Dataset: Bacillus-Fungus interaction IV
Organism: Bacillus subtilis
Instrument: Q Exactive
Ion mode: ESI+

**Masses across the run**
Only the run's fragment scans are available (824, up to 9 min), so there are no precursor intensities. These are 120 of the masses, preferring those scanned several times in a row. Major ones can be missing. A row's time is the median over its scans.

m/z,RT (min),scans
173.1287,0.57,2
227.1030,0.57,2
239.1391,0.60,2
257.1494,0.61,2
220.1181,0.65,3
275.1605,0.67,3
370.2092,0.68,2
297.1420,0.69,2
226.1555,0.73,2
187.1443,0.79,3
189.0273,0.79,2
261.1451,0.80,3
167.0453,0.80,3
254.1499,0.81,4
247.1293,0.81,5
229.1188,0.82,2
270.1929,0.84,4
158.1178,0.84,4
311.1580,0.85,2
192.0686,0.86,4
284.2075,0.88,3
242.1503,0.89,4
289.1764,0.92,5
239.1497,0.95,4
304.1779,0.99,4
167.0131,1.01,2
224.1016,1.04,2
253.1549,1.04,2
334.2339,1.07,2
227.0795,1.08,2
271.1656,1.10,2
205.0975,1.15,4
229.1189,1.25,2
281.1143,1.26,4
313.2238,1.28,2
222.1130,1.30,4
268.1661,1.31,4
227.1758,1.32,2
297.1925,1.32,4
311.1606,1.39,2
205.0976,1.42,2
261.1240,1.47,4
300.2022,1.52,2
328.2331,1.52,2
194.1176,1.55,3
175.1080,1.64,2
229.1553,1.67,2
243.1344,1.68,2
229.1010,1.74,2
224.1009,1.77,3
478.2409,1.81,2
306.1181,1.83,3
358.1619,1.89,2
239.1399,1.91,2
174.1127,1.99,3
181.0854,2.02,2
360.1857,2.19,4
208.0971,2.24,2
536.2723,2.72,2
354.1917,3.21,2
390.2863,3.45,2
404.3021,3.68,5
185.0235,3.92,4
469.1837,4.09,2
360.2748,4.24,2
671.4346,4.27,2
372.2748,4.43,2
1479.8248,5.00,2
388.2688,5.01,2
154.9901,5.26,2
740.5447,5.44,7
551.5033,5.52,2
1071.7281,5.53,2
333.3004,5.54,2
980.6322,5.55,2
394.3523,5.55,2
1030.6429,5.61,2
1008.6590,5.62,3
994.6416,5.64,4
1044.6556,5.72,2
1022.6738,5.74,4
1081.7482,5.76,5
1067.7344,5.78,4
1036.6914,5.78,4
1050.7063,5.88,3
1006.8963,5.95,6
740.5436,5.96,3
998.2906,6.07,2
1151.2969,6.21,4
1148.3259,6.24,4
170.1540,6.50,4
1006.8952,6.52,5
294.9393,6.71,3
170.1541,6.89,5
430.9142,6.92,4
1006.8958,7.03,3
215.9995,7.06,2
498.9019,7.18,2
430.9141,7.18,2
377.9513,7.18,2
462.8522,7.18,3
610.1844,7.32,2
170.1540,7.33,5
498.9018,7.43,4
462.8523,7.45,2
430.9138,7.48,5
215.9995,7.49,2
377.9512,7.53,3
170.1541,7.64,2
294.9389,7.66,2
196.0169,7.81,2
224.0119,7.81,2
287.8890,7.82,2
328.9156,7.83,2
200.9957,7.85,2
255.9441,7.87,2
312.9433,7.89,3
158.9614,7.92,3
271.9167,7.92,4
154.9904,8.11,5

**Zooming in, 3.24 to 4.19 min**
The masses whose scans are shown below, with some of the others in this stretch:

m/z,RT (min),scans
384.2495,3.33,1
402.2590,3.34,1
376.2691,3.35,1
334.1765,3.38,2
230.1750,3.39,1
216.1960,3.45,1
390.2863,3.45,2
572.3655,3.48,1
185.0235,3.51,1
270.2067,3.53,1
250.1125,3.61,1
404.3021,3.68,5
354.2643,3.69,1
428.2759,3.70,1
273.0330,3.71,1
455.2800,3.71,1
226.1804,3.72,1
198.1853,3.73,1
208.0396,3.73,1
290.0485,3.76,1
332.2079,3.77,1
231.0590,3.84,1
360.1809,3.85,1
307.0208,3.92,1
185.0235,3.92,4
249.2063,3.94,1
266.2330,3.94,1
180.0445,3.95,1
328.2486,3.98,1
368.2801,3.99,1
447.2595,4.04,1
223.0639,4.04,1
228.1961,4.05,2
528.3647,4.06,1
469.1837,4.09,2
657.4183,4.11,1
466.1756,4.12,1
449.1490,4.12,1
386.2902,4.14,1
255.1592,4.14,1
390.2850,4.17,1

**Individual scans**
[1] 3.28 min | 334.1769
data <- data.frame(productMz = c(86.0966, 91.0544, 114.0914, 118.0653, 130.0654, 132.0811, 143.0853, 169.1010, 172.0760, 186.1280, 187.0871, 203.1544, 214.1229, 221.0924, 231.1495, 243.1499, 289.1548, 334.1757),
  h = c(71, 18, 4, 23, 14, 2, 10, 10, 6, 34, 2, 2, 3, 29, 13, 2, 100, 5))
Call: Likely formula C17H23N3O4 ([M+H]+, ion C17H24N3O4+). Estimated probability 0.75.
Peak formulas, by exact mass: 334.1757: C17H24N3O4+ (precursor) | 289.1548: C16H21N2O3+ (loss of CH3NO) | 231.1495: C14H19N2O+ (loss of C3H5NO3) | 221.0924: C11H13N2O3+ (loss of C6H11NO) | 186.1280: C13H16N+ (loss of C4H8N2O4) | 172.0760: C11H10NO+ (loss of C6H14N2O3) | 169.1010: C13H13+ (loss of C4H11N3O4) | 143.0853: C11H11+ (loss of C6H13N3O4) | 130.0654: C9H8N+ | 118.0653: C8H8N+ | 91.0544: C7H7+ | 86.0966: C5H12N+

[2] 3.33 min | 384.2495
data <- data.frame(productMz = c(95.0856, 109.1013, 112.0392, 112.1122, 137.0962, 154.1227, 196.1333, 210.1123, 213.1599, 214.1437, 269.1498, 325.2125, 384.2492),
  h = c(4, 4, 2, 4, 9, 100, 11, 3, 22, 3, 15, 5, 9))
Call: Likely formula C19H33N3O5 ([M+H]+, ion C19H34N3O5+). Estimated probability 0.78. Likely class: Carboxylic acids and derivatives.
Peak formulas, by exact mass: 384.2492: C19H34N3O5+ (precursor) | 325.2125: C17H29N2O4+ (loss of C2H5NO) | 269.1498: C13H21N2O4+ (loss of C6H13NO) | 213.1599: C11H21N2O2+ (loss of C8H13NO3) | 196.1333: C11H18NO2+ (loss of C8H16N2O3) | 154.1227: C9H16NO+ | 137.0962: C9H13O+ | 112.1122: C7H14N+ | 95.0856: C7H11+

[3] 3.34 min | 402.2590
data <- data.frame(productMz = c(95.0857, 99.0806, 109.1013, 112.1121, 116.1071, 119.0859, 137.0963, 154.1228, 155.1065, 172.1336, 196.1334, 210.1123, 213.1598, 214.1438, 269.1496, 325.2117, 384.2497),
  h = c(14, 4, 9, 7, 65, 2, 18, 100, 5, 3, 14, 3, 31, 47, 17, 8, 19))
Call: Ion formula probably C19H36N3O6+. Another ion of the same compound would help confirm this. Estimated probability 0.59.
Peak formulas, by exact mass: 384.2497: C19H34N3O5+ (loss of H2O) | 325.2117: C17H29N2O4+ (loss of C2H7NO2) | 269.1496: C13H21N2O4+ (loss of C6H15NO2) | 214.1438: C11H20NO3+ (loss of C8H16N2O3) | 213.1598: C11H21N2O2+ (loss of C8H15NO4) | 196.1334: C11H18NO2+ | 155.1065: C9H15O2+ | 154.1228: C9H16NO+ | 137.0963: C9H13O+ | 116.1071: C6H14NO+ | 112.1121: C7H14N+ | 109.1013: C8H13+ | 95.0857: C7H11+

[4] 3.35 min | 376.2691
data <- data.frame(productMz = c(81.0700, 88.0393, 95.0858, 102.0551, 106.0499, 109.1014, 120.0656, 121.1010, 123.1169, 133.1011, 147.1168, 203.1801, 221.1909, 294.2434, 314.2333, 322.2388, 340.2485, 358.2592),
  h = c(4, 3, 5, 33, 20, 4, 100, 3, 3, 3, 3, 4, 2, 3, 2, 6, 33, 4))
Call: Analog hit: pentadecanoylhomoserine | CCCCCCCCCCCCCCC(=O)NC(CCO)C(=O)O | [M+H]+ | delta +31.9898 | +O2. Likely C19H37NO6, observed as [M+H]+. The link is tentative.
Peak formulas, by exact mass: 358.2592: C19H36NO5+ (loss of H2O) | 340.2485: C19H34NO4+ (loss of 2 H2O) | 123.1169: C9H15+ | 120.0656: C4H10NO3+ | 109.1014: C8H13+ | 106.0499: C3H8NO3+ | 102.0551: C4H8NO2+ | 95.0858: C7H11+ | 88.0393: C3H6NO2+ | 81.0700: C6H9+

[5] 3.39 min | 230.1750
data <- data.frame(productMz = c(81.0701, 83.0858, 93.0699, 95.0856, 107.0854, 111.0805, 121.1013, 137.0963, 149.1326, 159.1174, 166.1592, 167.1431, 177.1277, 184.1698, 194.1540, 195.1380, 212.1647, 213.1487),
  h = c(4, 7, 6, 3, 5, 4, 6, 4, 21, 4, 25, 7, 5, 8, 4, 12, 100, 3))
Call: Likely formula C12H23NO3 ([M+H]+, ion C12H24NO3+). Estimated probability 0.98. Likely class: Fatty Acyls.
Possible structures for C12H23NO3 [M+H]+ (probability): 12-amino-12-oxododecanoic acid, NC(=O)CCCCCCCCCCC(=O)O (in silico) (21%) | other (79%)
Peak formulas, by exact mass: 212.1647: C12H22NO2+ (loss of H2O) | 195.1380: C12H19O2+ (loss of H2O + NH3) | 194.1540: C12H20NO+ (loss of 2 H2O) | 184.1698: C11H22NO+ (loss of CH2O2) | 177.1277: C12H17O+ (loss of 2 H2O + NH3) | 167.1431: C11H19O+ (loss of CH5NO2) | 166.1592: C11H20N+ (loss of CH2O2 + H2O) | 149.1326: C11H17+ | 121.1013: C9H13+ | 111.0805: C7H11O+ (loss of C5H13NO2) | 107.0854: C8H11+ | 93.0699: C7H9+ | 83.0858: C6H11+ (loss of C6H13NO3) | 81.0701: C6H9+ (loss of C6H15NO3)

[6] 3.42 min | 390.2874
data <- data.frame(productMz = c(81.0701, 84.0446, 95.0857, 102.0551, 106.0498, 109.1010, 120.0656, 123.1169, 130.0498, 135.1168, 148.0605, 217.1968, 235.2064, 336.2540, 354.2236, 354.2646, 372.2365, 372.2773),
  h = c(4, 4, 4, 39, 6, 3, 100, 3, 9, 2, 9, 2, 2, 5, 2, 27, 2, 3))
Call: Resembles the [M+H]+ spectrum of Thr-C15:0 (CCCCCCCCCCCCCCC(=O)NC(C(=O)O)C(C)O, m/z 344.2795); the precursor differs by +CH2O2. So [M+H]+ of C20H39NO6. Treat the relationship as a lead only.
Peak formulas, by exact mass: 148.0605: C5H10NO4+ | 130.0498: C5H8NO3+ | 123.1169: C9H15+ | 120.0656: C4H10NO3+ | 109.1010: C8H13+ | 102.0551: C4H8NO2+ | 95.0857: C7H11+ | 84.0446: C4H6NO+ | 81.0701: C6H9+

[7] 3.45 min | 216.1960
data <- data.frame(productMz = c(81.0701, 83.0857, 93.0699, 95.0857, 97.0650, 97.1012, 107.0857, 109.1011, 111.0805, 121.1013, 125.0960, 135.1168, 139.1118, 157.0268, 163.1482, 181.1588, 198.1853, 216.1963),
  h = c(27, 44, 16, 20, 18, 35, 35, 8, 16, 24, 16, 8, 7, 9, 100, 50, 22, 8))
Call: The ion is C12H26NO2+. Estimated probability 1.00.
Peak formulas, by exact mass: 216.1963: C12H26NO2+ (precursor) | 198.1853: C12H24NO+ (loss of H2O) | 181.1588: C12H21O+ (loss of H2O + NH3) | 163.1482: C12H19+ (loss of 2 H2O + NH3) | 139.1118: C9H15O+ | 135.1168: C10H15+ | 121.1013: C9H13+ | 111.0805: C7H11O+ | 109.1011: C8H13+ | 107.0857: C8H11+ | 97.1012: C7H13+ (loss of C5H13NO2) | 97.0650: C6H9O+ | 95.0857: C7H11+ | 93.0699: C7H9+ | 83.0857: C6H11+ (loss of C6H15NO2) | 81.0701: C6H9+

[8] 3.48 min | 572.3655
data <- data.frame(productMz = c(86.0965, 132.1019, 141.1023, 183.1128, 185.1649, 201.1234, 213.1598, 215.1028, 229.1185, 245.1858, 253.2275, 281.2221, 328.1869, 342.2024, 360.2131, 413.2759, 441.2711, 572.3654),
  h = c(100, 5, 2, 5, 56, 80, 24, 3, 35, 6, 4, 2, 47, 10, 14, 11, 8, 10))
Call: Likely formula C27H49N5O8 ([M+H]+, ion C27H50N5O8+). Estimated probability 1.00.
Peak formulas, by exact mass: 572.3654: C27H50N5O8+ (precursor) | 441.2711: C21H37N4O6+ (loss of C6H13NO2) | 413.2759: C20H37N4O5+ (loss of C7H13NO3) | 360.2131: C16H30N3O6+ | 342.2024: C16H28N3O5+ | 328.1869: C15H26N3O5+ | 245.1858: C12H25N2O3+ | 229.1185: C10H17N2O4+ | 213.1598: C11H21N2O2+ | 201.1234: C9H17N2O3+ | 185.1649: C10H21N2O+ | 183.1128: C9H15N2O2+ | 132.1019: C6H14NO2+ | 86.0965: C5H12N+

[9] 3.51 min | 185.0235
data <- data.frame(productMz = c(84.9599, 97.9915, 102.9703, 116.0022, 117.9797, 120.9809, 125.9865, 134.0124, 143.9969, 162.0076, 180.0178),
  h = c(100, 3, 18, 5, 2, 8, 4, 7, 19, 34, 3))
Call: Reads as calcium adduct ion (CaC5H9N2O3+). Estimated probability 0.93.

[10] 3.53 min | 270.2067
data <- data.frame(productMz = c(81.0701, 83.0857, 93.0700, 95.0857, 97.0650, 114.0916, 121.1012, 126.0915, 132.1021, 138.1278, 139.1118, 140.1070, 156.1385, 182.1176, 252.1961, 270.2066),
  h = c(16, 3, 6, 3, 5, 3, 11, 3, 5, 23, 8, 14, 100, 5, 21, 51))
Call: Likely formula C15H27NO3 ([M+H]+, ion C15H28NO3+). Estimated probability 0.86.
Peak formulas, by exact mass: 270.2066: C15H28NO3+ (precursor) | 252.1961: C15H26NO2+ (loss of H2O) | 182.1176: C10H16NO2+ (loss of C5H12O) | 156.1385: C9H18NO+ (loss of C6H10O2) | 140.1070: C8H14NO+ (loss of C7H14O2) | 139.1118: C9H15O+ (loss of C6H13NO2) | 138.1278: C9H16N+ (loss of C6H12O3) | 132.1021: C6H14NO2+ (loss of C9H14O) | 121.1012: C9H13+ (loss of C6H15NO3) | 97.0650: C6H9O+ (loss of C9H19NO2) | 93.0700: C7H9+ (loss of C8H19NO3) | 81.0701: C6H9+ (loss of C9H19NO3)

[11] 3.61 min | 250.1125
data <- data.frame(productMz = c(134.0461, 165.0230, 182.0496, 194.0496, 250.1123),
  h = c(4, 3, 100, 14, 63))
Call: Tentatively N-(3-methylbut-2-enyl)-2-methylsulfanyl-7H-purin-6-amine, CSc1nc(NCC=C(C)C)c2[nH]cnc2n1 (C11H15N5S, [M+H]+). Estimated probability 0.61.
Possible structures for C11H15N5S [M+H]+ (probability): N-(3-methylbut-2-enyl)-2-methylsulfanyl-7H-purin-6-amine, CSc1nc(NCC=C(C)C)c2[nH]cnc2n1 (61%) | other (39%)
Peak formulas, by exact mass: 250.1123: C11H16N5S+ (precursor) | 194.0496: C7H8N5S+ (loss of C4H8) | 182.0496: C6H8N5S+ (loss of C5H8)

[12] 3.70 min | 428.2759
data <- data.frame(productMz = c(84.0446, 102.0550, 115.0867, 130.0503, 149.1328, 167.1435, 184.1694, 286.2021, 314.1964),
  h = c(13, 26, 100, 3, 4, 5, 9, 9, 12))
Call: Likely formula C21H37N3O6 ([M+H]+, ion C21H38N3O6+). Estimated probability 0.72. Likely class: Carboxylic acids and derivatives.
Possible structures for C21H37N3O6 [M+H]+ (probability): CCCCCCCCC(O)CC(=O)NC(CCC(=O)O)C(=O)N1CCCC1C(N)=O (in silico) (14%) | other (86%)
Peak formulas, by exact mass: 314.1964: C16H28NO5+ (loss of C5H10N2O) | 286.2021: C15H28NO4+ (loss of C6H10N2O2) | 184.1694: C11H22NO+ | 167.1435: C11H19O+ | 149.1328: C11H17+ | 115.0867: C5H11N2O+ | 102.0550: C4H8NO2+ | 84.0446: C4H6NO+

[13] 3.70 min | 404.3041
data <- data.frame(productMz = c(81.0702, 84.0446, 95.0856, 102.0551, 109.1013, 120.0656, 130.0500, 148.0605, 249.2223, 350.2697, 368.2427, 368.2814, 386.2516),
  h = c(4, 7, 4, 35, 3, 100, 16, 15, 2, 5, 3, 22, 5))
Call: Likely formula C21H41NO6 ([M+H]+, ion C21H42NO6+). Estimated probability 0.85.
Peak formulas, by exact mass: 368.2814: C21H38NO4+ (loss of 2 H2O) | 350.2697: C21H36NO3+ (loss of 3 H2O) | 148.0605: C5H10NO4+ | 130.0500: C5H8NO3+ | 120.0656: C4H10NO3+ | 102.0551: C4H8NO2+ | 84.0446: C4H6NO+

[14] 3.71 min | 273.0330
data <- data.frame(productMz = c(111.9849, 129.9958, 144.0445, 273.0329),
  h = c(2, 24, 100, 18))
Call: [M+H]+ of C13H8N2O3S, probably Indolokine A5, O=C(O)c1csc(C(=O)c2c[nH]c3ccccc23)n1. Estimated probability 0.73. Likely class: Indoles and derivatives.
Possible structures for C13H8N2O3S [M+H]+ (probability): Indolokine A5, O=C(O)c1csc(C(=O)c2c[nH]c3ccccc23)n1 (73%) | 1H-indole-3-carbonyl 1,3-thiazole-4-carboxylate, O=C(OC(=O)c1c[nH]c2ccccc12)c1cscn1 (3%) | other (24%)
Peak formulas, by exact mass: 273.0329: C13H9N2O3S+ (precursor) | 144.0445: C9H6NO+ from *C(=O)c1c[nH]c2ccccc12 | 129.9958: C4H4NO2S+ from *c1nc(C(=O)O)cs1

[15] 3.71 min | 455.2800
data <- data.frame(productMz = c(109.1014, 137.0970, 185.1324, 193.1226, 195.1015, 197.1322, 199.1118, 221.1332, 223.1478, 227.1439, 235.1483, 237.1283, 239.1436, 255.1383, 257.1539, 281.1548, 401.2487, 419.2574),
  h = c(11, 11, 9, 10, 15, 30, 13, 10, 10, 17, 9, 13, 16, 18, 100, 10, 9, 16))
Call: Ion formula probably C28H39O5+. Estimated probability 0.76.
Peak formulas, by exact mass: 419.2574: C28H35O3+ (loss of 2 H2O) | 401.2487: C28H33O2+ (loss of 3 H2O) | 281.1548: C19H21O2+ (loss of C9H18O3) | 257.1539: C17H21O2+ (loss of C11H18O3) | 255.1383: C17H19O2+ | 239.1436: C17H19O+ | 237.1283: C17H17O+ | 235.1483: C18H19+ | 227.1439: C16H19O+ | 223.1478: C17H19+ | 221.1332: C17H17+ | 199.1118: C14H15O+ | 197.1322: C15H17+ | 195.1015: C11H15O3+ | 193.1226: C12H17O2+ | 185.1324: C14H17+ | 137.0970: C9H13O+ | 109.1014: C8H13+

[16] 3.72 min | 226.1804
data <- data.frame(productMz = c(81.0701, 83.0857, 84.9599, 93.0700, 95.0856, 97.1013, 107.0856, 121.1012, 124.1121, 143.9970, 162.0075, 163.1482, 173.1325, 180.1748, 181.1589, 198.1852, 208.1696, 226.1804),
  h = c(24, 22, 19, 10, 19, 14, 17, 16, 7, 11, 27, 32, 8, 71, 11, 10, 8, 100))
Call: The ion is C13H24NO2+. Estimated probability 1.00.
Possible structures (probability): 13-amino-13-oxotridecanoic acid, NC(=O)CCCCCCCCCCCC(=O)O as [M+H-H2O]+ (in silico) (7%) | 12-cyanododecanoic acid, N#CCCCCCCCCCCCC(=O)O as [M+H]+ (4%) | other (89%)
Peak formulas, by exact mass: 226.1804: C13H24NO2+ (precursor) | 208.1696: C13H22NO+ (loss of H2O) | 198.1852: C12H24NO+ (loss of CO) | 181.1589: C12H21O+ (loss of CH3NO) | 180.1748: C12H22N+ (loss of CH2O2) | 173.1325: C13H17+ (loss of 2 H2O + NH3) | 163.1482: C12H19+ (loss of CH5NO2) | 124.1121: C8H14N+ (loss of C5H10O2) | 121.1012: C9H13+ (loss of C4H11NO2) | 107.0856: C8H11+ (loss of C5H13NO2) | 97.1013: C7H13+ (loss of C6H11NO2) | 95.0856: C7H11+ (loss of C6H13NO2) | 93.0700: C7H9+ (loss of C6H15NO2) | 83.0857: C6H11+ (loss of C7H13NO2) | 81.0701: C6H9+ (loss of C7H15NO2)

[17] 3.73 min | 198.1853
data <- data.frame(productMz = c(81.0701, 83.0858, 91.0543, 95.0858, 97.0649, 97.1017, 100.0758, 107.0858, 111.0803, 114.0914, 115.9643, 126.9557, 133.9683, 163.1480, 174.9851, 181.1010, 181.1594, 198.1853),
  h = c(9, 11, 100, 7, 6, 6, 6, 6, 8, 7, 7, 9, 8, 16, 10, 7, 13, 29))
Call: The ion is C12H24NO+. Estimated probability 0.99.
Peak formulas, by exact mass: 198.1853: C12H24NO+ (precursor) | 181.1594: C12H21O+ (loss of NH3) | 163.1480: C12H19+ (loss of H2O + NH3) | 114.0914: C6H12NO+ (loss of C6H12) | 111.0803: C7H11O+ (loss of C5H13N) | 107.0858: C8H11+ | 100.0758: C5H10NO+ (loss of C7H14) | 97.1017: C7H13+ (loss of C5H11NO) | 97.0649: C6H9O+ (loss of C6H15N) | 95.0858: C7H11+ (loss of C5H13NO) | 91.0543: C7H7+ | 83.0858: C6H11+ (loss of C6H13NO) | 81.0701: C6H9+ (loss of C6H15NO)

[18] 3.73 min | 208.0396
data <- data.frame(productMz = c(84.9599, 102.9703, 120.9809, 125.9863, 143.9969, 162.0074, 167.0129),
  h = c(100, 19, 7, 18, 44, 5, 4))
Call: Reads as calcium adduct ion (CaC7H10N3O2+). Estimated probability 0.80.

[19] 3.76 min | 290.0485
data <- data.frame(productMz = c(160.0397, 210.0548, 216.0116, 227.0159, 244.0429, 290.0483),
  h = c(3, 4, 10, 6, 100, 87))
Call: Likely formula C14H11NO4S ([M+H]+, ion C14H12NO4S+). Estimated probability 0.87.
Peak formulas, by exact mass: 290.0483: C14H12NO4S+ (precursor) | 244.0429: C13H10NO2S+ (loss of CH2O2) | 227.0159: C13H7O2S+ (loss of CH5NO2) | 216.0116: C11H6NO2S+ (loss of C3H6O2)

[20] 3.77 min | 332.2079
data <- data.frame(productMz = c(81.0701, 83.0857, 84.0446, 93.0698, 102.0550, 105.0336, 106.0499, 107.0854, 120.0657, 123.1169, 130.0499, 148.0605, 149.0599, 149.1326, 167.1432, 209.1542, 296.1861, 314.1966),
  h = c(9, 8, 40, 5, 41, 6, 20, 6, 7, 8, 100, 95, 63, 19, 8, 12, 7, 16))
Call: Likely formula C16H29NO6 ([M+H]+, ion C16H30NO6+). Estimated probability 0.99. Likely class: Carboxylic acids and derivatives.
Possible structures for C16H29NO6 [M+H]+ (probability): 3-hydroxyundecanoyl glutamic acid, CCCCCCCCC(O)CC(=O)NC(CCC(=O)O)C(=O)O (in silico) (12%) | other (88%)
Peak formulas, by exact mass: 314.1966: C16H28NO5+ (loss of H2O) | 296.1861: C16H26NO4+ (loss of 2 H2O) | 209.1542: C13H21O2+ (loss of C3H9NO4) | 167.1432: C11H19O+ (loss of C5H11NO5) | 149.1326: C11H17+ (loss of C5H13NO6) | 149.0599: C9H9O2+ | 148.0605: C5H10NO4+ (loss of C11H20O2) | 130.0499: C5H8NO3+ | 123.1169: C9H15+ | 120.0657: C4H10NO3+ | 107.0854: C8H11+ | 106.0499: C3H8NO3+ | 105.0336: C7H5O+ | 102.0550: C4H8NO2+ | 93.0698: C7H9+ | 84.0446: C4H6NO+ | 83.0857: C6H11+ | 81.0701: C6H9+

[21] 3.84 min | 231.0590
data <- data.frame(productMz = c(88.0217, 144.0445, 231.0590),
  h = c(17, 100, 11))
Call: Tentatively 3-(4,5-dihydro-1,3-thiazole-2-carbonyl)-1H-indole, O=C(C1=NCCS1)c1c[nH]c2ccccc12 (C12H10N2OS, [M+H]+). Estimated probability 0.56. Likely class: Indoles and derivatives.
Possible structures for C12H10N2OS [M+H]+ (probability): 3-(4,5-dihydro-1,3-thiazole-2-carbonyl)-1H-indole, O=C(C1=NCCS1)c1c[nH]c2ccccc12 (56%) | other (44%)
Peak formulas, by exact mass: 231.0590: C12H11N2OS+ (precursor) | 144.0445: C9H6NO+ (loss of C3H5NS) | 88.0217: C3H6NS+ (loss of C9H5NO)

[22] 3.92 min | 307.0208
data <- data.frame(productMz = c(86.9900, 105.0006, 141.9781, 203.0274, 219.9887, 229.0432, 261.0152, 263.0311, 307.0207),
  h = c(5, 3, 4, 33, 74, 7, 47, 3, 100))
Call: Tentatively O=C(O)C1CSC(c2csc(-c3ccccc3O)n2)=N1 (C13H10N2O3S2, [M+H]+). Estimated probability 0.55. Likely class: Carboxylic acids and derivatives.
Possible structures for C13H10N2O3S2 [M+H]+ (probability): O=C(O)C1CSC(c2csc(-c3ccccc3O)n2)=N1 (55%) | C=COc1ccc2nc(C3=NC(C(=O)O)CS3)sc2c1 (6%) | O=C(O)C1CSC(C=Cc2nc3ccc(O)cc3s2)=N1 (3%) | other (36%)
Peak formulas, by exact mass: 307.0207: C13H11N2O3S2+ (precursor) | 263.0311: C12H11N2OS2+ (loss of CO2) | 261.0152: C12H9N2OS2+ (loss of CH2O2) | 229.0432: C12H9N2OS+ (loss of CH2O2S) | 219.9887: C10H6NOS2+ (loss of C3H5NO2) | 203.0274: C10H7N2OS+ (loss of C3H4O2S) | 141.9781: C5H4NS2+ (loss of C8H7NO3) | 105.0006: C3H5O2S+ | 86.9900: C3H3OS+

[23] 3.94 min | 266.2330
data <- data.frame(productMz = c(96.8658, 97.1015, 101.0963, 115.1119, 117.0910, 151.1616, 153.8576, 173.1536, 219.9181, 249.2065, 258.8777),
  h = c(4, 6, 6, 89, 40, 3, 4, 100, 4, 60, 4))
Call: [M+NH4]+ of C13H28O4, probably Tri(propylene glycol) butyl ether, CCCCOCC(C)OCC(C)OCC(C)O. Estimated probability 0.71.
Possible structures for C13H28O4 [M+NH4]+ (probability): Tri(propylene glycol) butyl ether, CCCCOCC(C)OCC(C)OCC(C)O (71%) | 3-[3-(3-butoxypropoxy)propoxy]propan-1-ol, CCCCOCCCOCCCOCCCO (8%) | other (21%)
Peak formulas, by exact mass: 249.2065: C13H29O4+ (loss of NH3) | 173.1536: C10H21O2+ from *C(C)COC(C)COCCCC | 117.0910: C6H13O2+ from *CC(C)OCC(C)O | 115.1119: C7H15O+ from *C(C)COCCCC | 101.0963: C6H13O+ | 97.1015: C7H13+

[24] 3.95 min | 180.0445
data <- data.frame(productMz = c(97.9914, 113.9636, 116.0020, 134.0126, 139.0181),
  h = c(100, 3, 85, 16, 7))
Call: Reads as calcium adduct ion (CaC6H10N3O+). Estimated probability 0.90.

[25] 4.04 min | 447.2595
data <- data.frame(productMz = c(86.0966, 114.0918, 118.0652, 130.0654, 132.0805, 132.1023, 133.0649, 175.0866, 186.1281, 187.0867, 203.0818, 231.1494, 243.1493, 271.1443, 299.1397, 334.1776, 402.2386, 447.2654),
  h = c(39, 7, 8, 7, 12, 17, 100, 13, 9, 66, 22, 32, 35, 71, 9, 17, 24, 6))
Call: Likely formula C23H34N4O5 ([M+H]+, ion C23H35N4O5+). Estimated probability 0.90.
Peak formulas, by exact mass: 447.2654: C23H35N4O5+ (precursor) | 402.2386: C22H32N3O4+ (loss of CH3NO) | 334.1776: C17H24N3O4+ (loss of C6H11NO) | 299.1397: C17H19N2O3+ (loss of C6H16N2O2) | 271.1443: C16H19N2O2+ (loss of C7H16N2O3) | 243.1493: C15H19N2O+ | 231.1494: C14H19N2O+ | 203.0818: C11H11N2O2+ | 187.0867: C11H11N2O+ | 186.1281: C13H16N+ | 175.0866: C10H11N2O+ | 133.0649: C9H9O+ | 132.1023: C6H14NO2+ | 132.0805: C9H10N+ | 130.0654: C9H8N+ | 118.0652: C8H8N+ | 114.0918: C6H12NO+ | 86.0966: C5H12N+

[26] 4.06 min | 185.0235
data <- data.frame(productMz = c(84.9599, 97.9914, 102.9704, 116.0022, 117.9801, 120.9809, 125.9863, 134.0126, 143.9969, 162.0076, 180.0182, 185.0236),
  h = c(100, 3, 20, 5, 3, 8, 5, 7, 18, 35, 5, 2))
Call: Reads as calcium adduct ion (CaC5H9N2O3+). Estimated probability 0.93.

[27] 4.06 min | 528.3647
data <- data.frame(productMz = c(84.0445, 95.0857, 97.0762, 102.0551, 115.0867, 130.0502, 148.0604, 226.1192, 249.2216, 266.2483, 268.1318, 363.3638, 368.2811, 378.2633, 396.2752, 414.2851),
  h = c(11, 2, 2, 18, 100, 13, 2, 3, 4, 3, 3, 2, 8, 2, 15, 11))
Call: Likely formula C27H49N3O7 ([M+H]+, ion C27H50N3O7+). Estimated probability 0.89. Likely class: Carboxylic acids and derivatives.
Peak formulas, by exact mass: 414.2851: C22H40NO6+ (loss of C5H10N2O) | 396.2752: C22H38NO5+ (loss of C5H12N2O2) | 368.2811: C21H38NO4+ (loss of C6H12N2O3) | 130.0502: C5H8NO3+ | 115.0867: C5H11N2O+ | 102.0551: C4H8NO2+ | 84.0445: C4H6NO+

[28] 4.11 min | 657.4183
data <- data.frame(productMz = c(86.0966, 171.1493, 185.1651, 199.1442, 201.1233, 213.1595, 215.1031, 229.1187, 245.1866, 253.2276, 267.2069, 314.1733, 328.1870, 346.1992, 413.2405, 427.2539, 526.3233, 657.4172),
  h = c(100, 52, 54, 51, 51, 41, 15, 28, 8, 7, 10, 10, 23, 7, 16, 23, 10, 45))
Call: Likely formula C31H56N6O9 ([M+H]+, ion C31H57N6O9+). Estimated probability 0.78.
Possible structures for C31H56N6O9 [M+H]+ (probability): CCCC(NC(=O)C(N)C(C)CC)C(=O)NC(C(=O)NC(CC(=O)O)C(=O)NC(CC(C)C)C(=O)NC(C(=O)O)C(C)C)C(C)C (in silico) (11%) | CCC(C)C(NC(=O)C(C)NC(=O)C(CC(C)C)NC(=O)C(CC(C)C)NC(=O)C(CC(=O)O)NC(=O)C(N)CC(C)C)C(=O)O (10%) | other (79%)
Peak formulas, by exact mass: 657.4172: C31H57N6O9+ (precursor) | 526.3233: C25H44N5O7+ (loss of C6H13NO2) | 413.2405: C19H33N4O6+ | 328.1870: C15H26N3O5+ | 267.2069: C15H27N2O2+ | 253.2276: C15H29N2O+ | 245.1866: C12H25N2O3+ | 213.1595: C11H21N2O2+ | 201.1233: C9H17N2O3+ | 199.1442: C10H19N2O2+ | 185.1651: C10H21N2O+ | 171.1493: C9H19N2O+ | 86.0966: C5H12N+

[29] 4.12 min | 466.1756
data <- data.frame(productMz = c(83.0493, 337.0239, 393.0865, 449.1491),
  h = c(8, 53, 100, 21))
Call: Ion formula probably C19H34NO8P2+. Another ion of the same compound would help confirm this. Estimated probability 0.66.
Peak formulas, by exact mass: 449.1491: C19H31O8P2+ (loss of NH3) | 393.0865: C15H23O8P2+ (loss of C4H11N) | 337.0239: C11H15O8P2+ (loss of C8H19N) | 83.0493: C5H7O+

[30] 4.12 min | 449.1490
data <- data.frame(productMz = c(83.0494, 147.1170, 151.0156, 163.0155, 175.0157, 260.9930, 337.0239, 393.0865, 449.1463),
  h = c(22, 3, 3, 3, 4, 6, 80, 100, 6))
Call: Tentatively CC(C)(C)c1ccc(OP2(=O)OCC3(COP(=O)(O)OC3)CO2)c(C(C)(C)C)c1 (C19H30O8P2, [M+H]+). Estimated probability 0.51.
Possible structures for C19H30O8P2 [M+H]+ (probability): CC(C)(C)c1ccc(OP2(=O)OCC3(COP(=O)(O)OC3)CO2)c(C(C)(C)C)c1 (51%) | other (49%)
Peak formulas, by exact mass: 449.1463: C19H31O8P2+ (precursor) | 393.0865: C15H23O8P2+ (loss of C4H8) | 337.0239: C11H15O8P2+ (loss of C8H16) | 260.9930: C5H11O8P2+ (loss of C14H20) | 83.0494: C5H7O+

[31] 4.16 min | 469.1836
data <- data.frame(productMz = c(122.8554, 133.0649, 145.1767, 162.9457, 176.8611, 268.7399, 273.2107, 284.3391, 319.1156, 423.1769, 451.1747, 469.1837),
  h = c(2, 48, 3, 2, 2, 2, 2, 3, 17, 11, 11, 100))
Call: Ion formula probably C24H30NaO8+. A better scan would help confirm this. Estimated probability 0.90.
Peak formulas, by exact mass: 469.1837: C24H30NaO8+ (precursor) | 451.1747: C24H28NaO7+ (loss of H2O) | 423.1769: C23H28NaO6+ (loss of CH2O2) | 319.1156: C15H20NaO6+ (loss of C9H10O2) | 133.0649: C9H9O+

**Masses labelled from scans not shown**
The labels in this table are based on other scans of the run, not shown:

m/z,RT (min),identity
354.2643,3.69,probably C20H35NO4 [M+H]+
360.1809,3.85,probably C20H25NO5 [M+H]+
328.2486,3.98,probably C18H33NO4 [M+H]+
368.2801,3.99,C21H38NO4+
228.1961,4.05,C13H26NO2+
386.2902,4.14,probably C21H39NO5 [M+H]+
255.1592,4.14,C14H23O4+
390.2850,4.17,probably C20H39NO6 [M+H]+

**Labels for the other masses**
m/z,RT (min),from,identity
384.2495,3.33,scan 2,probably C19H33N3O5 [M+H]+
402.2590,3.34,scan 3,tentatively C19H36N3O6+
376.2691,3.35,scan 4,probably C19H37NO6 [M+H]+
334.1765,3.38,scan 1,probably C17H23N3O4 [M+H]+
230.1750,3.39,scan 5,probably C12H23NO3 [M+H]+
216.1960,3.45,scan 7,C12H26NO2+
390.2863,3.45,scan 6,probably C20H39NO6 [M+H]+
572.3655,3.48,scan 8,probably C27H49N5O8 [M+H]+
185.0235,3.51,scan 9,probably a calcium adduct ion
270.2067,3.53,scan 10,probably C15H27NO3 [M+H]+
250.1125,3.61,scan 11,"tentatively N-(3-methylbut-2-enyl)-2-methylsulfanyl-7H-purin-6-amine, C11H15N5S [M+H]+"
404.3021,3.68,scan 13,probably C21H41NO6 [M+H]+
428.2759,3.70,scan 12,probably C21H37N3O6 [M+H]+
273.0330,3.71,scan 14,"likely Indolokine A5, C13H8N2O3S [M+H]+"
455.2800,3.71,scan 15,tentatively C28H39O5+
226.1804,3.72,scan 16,C13H24NO2+
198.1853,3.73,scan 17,C12H24NO+
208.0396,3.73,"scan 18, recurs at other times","probably a calcium adduct ion (perhaps background, or a peak's tail)"
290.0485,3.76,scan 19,probably C14H11NO4S [M+H]+
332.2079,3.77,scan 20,probably C16H29NO6 [M+H]+
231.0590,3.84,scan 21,"tentatively 3-(4,5-dihydro-1,3-thiazole-2-carbonyl)-1H-indole, C12H10N2OS [M+H]+"
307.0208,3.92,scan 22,"tentatively O=C(O)C1CSC(c2csc(-c3ccccc3O)n2)=N1, C13H10N2O3S2 [M+H]+"
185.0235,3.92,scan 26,probably a calcium adduct ion
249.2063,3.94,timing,"probably [M+H]+ of the molecule that gives 266.2330 (likely Tri(propylene glycol) butyl ether), usually a lab contaminant"
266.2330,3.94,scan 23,"likely Tri(propylene glycol) butyl ether, C13H28O4 [M+NH4]+, usually a lab contaminant"
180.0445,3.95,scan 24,probably a calcium adduct ion
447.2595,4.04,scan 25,probably C23H34N4O5 [M+H]+
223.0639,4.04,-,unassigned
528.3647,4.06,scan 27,probably C27H49N3O7 [M+H]+
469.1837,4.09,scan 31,tentatively C24H30NaO8+
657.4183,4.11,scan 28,probably C31H56N6O9 [M+H]+
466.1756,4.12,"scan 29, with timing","probably [M+NH4]+ of the molecule that gives 449.1490 (C19H30O8P2), usually a lab contaminant"
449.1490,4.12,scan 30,"tentatively CC(C)(C)c1ccc(OP2(=O)OCC3(COP(=O)(O)OC3)CO2)c(C(C)(C)C)c1, C19H30O8P2 [M+H]+, usually a lab contaminant"

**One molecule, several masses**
- At 3.94 min, 2 masses probably come from one molecule, likely Tri(propylene glycol) butyl ether (C13H28O4), usually a lab contaminant: 266.2330 [M+NH4]+ and 249.2063 [M+H]+.
- At 4.12 min, 2 masses probably come from one molecule, tentatively CC(C)(C)c1ccc(OP2(=O)OCC3(COP(=O)(O)OC3)CO2)c(C(C)(C)C)c1 (C19H30O8P2), usually a lab contaminant: 449.1490 [M+H]+ and 466.1756 [M+NH4]+.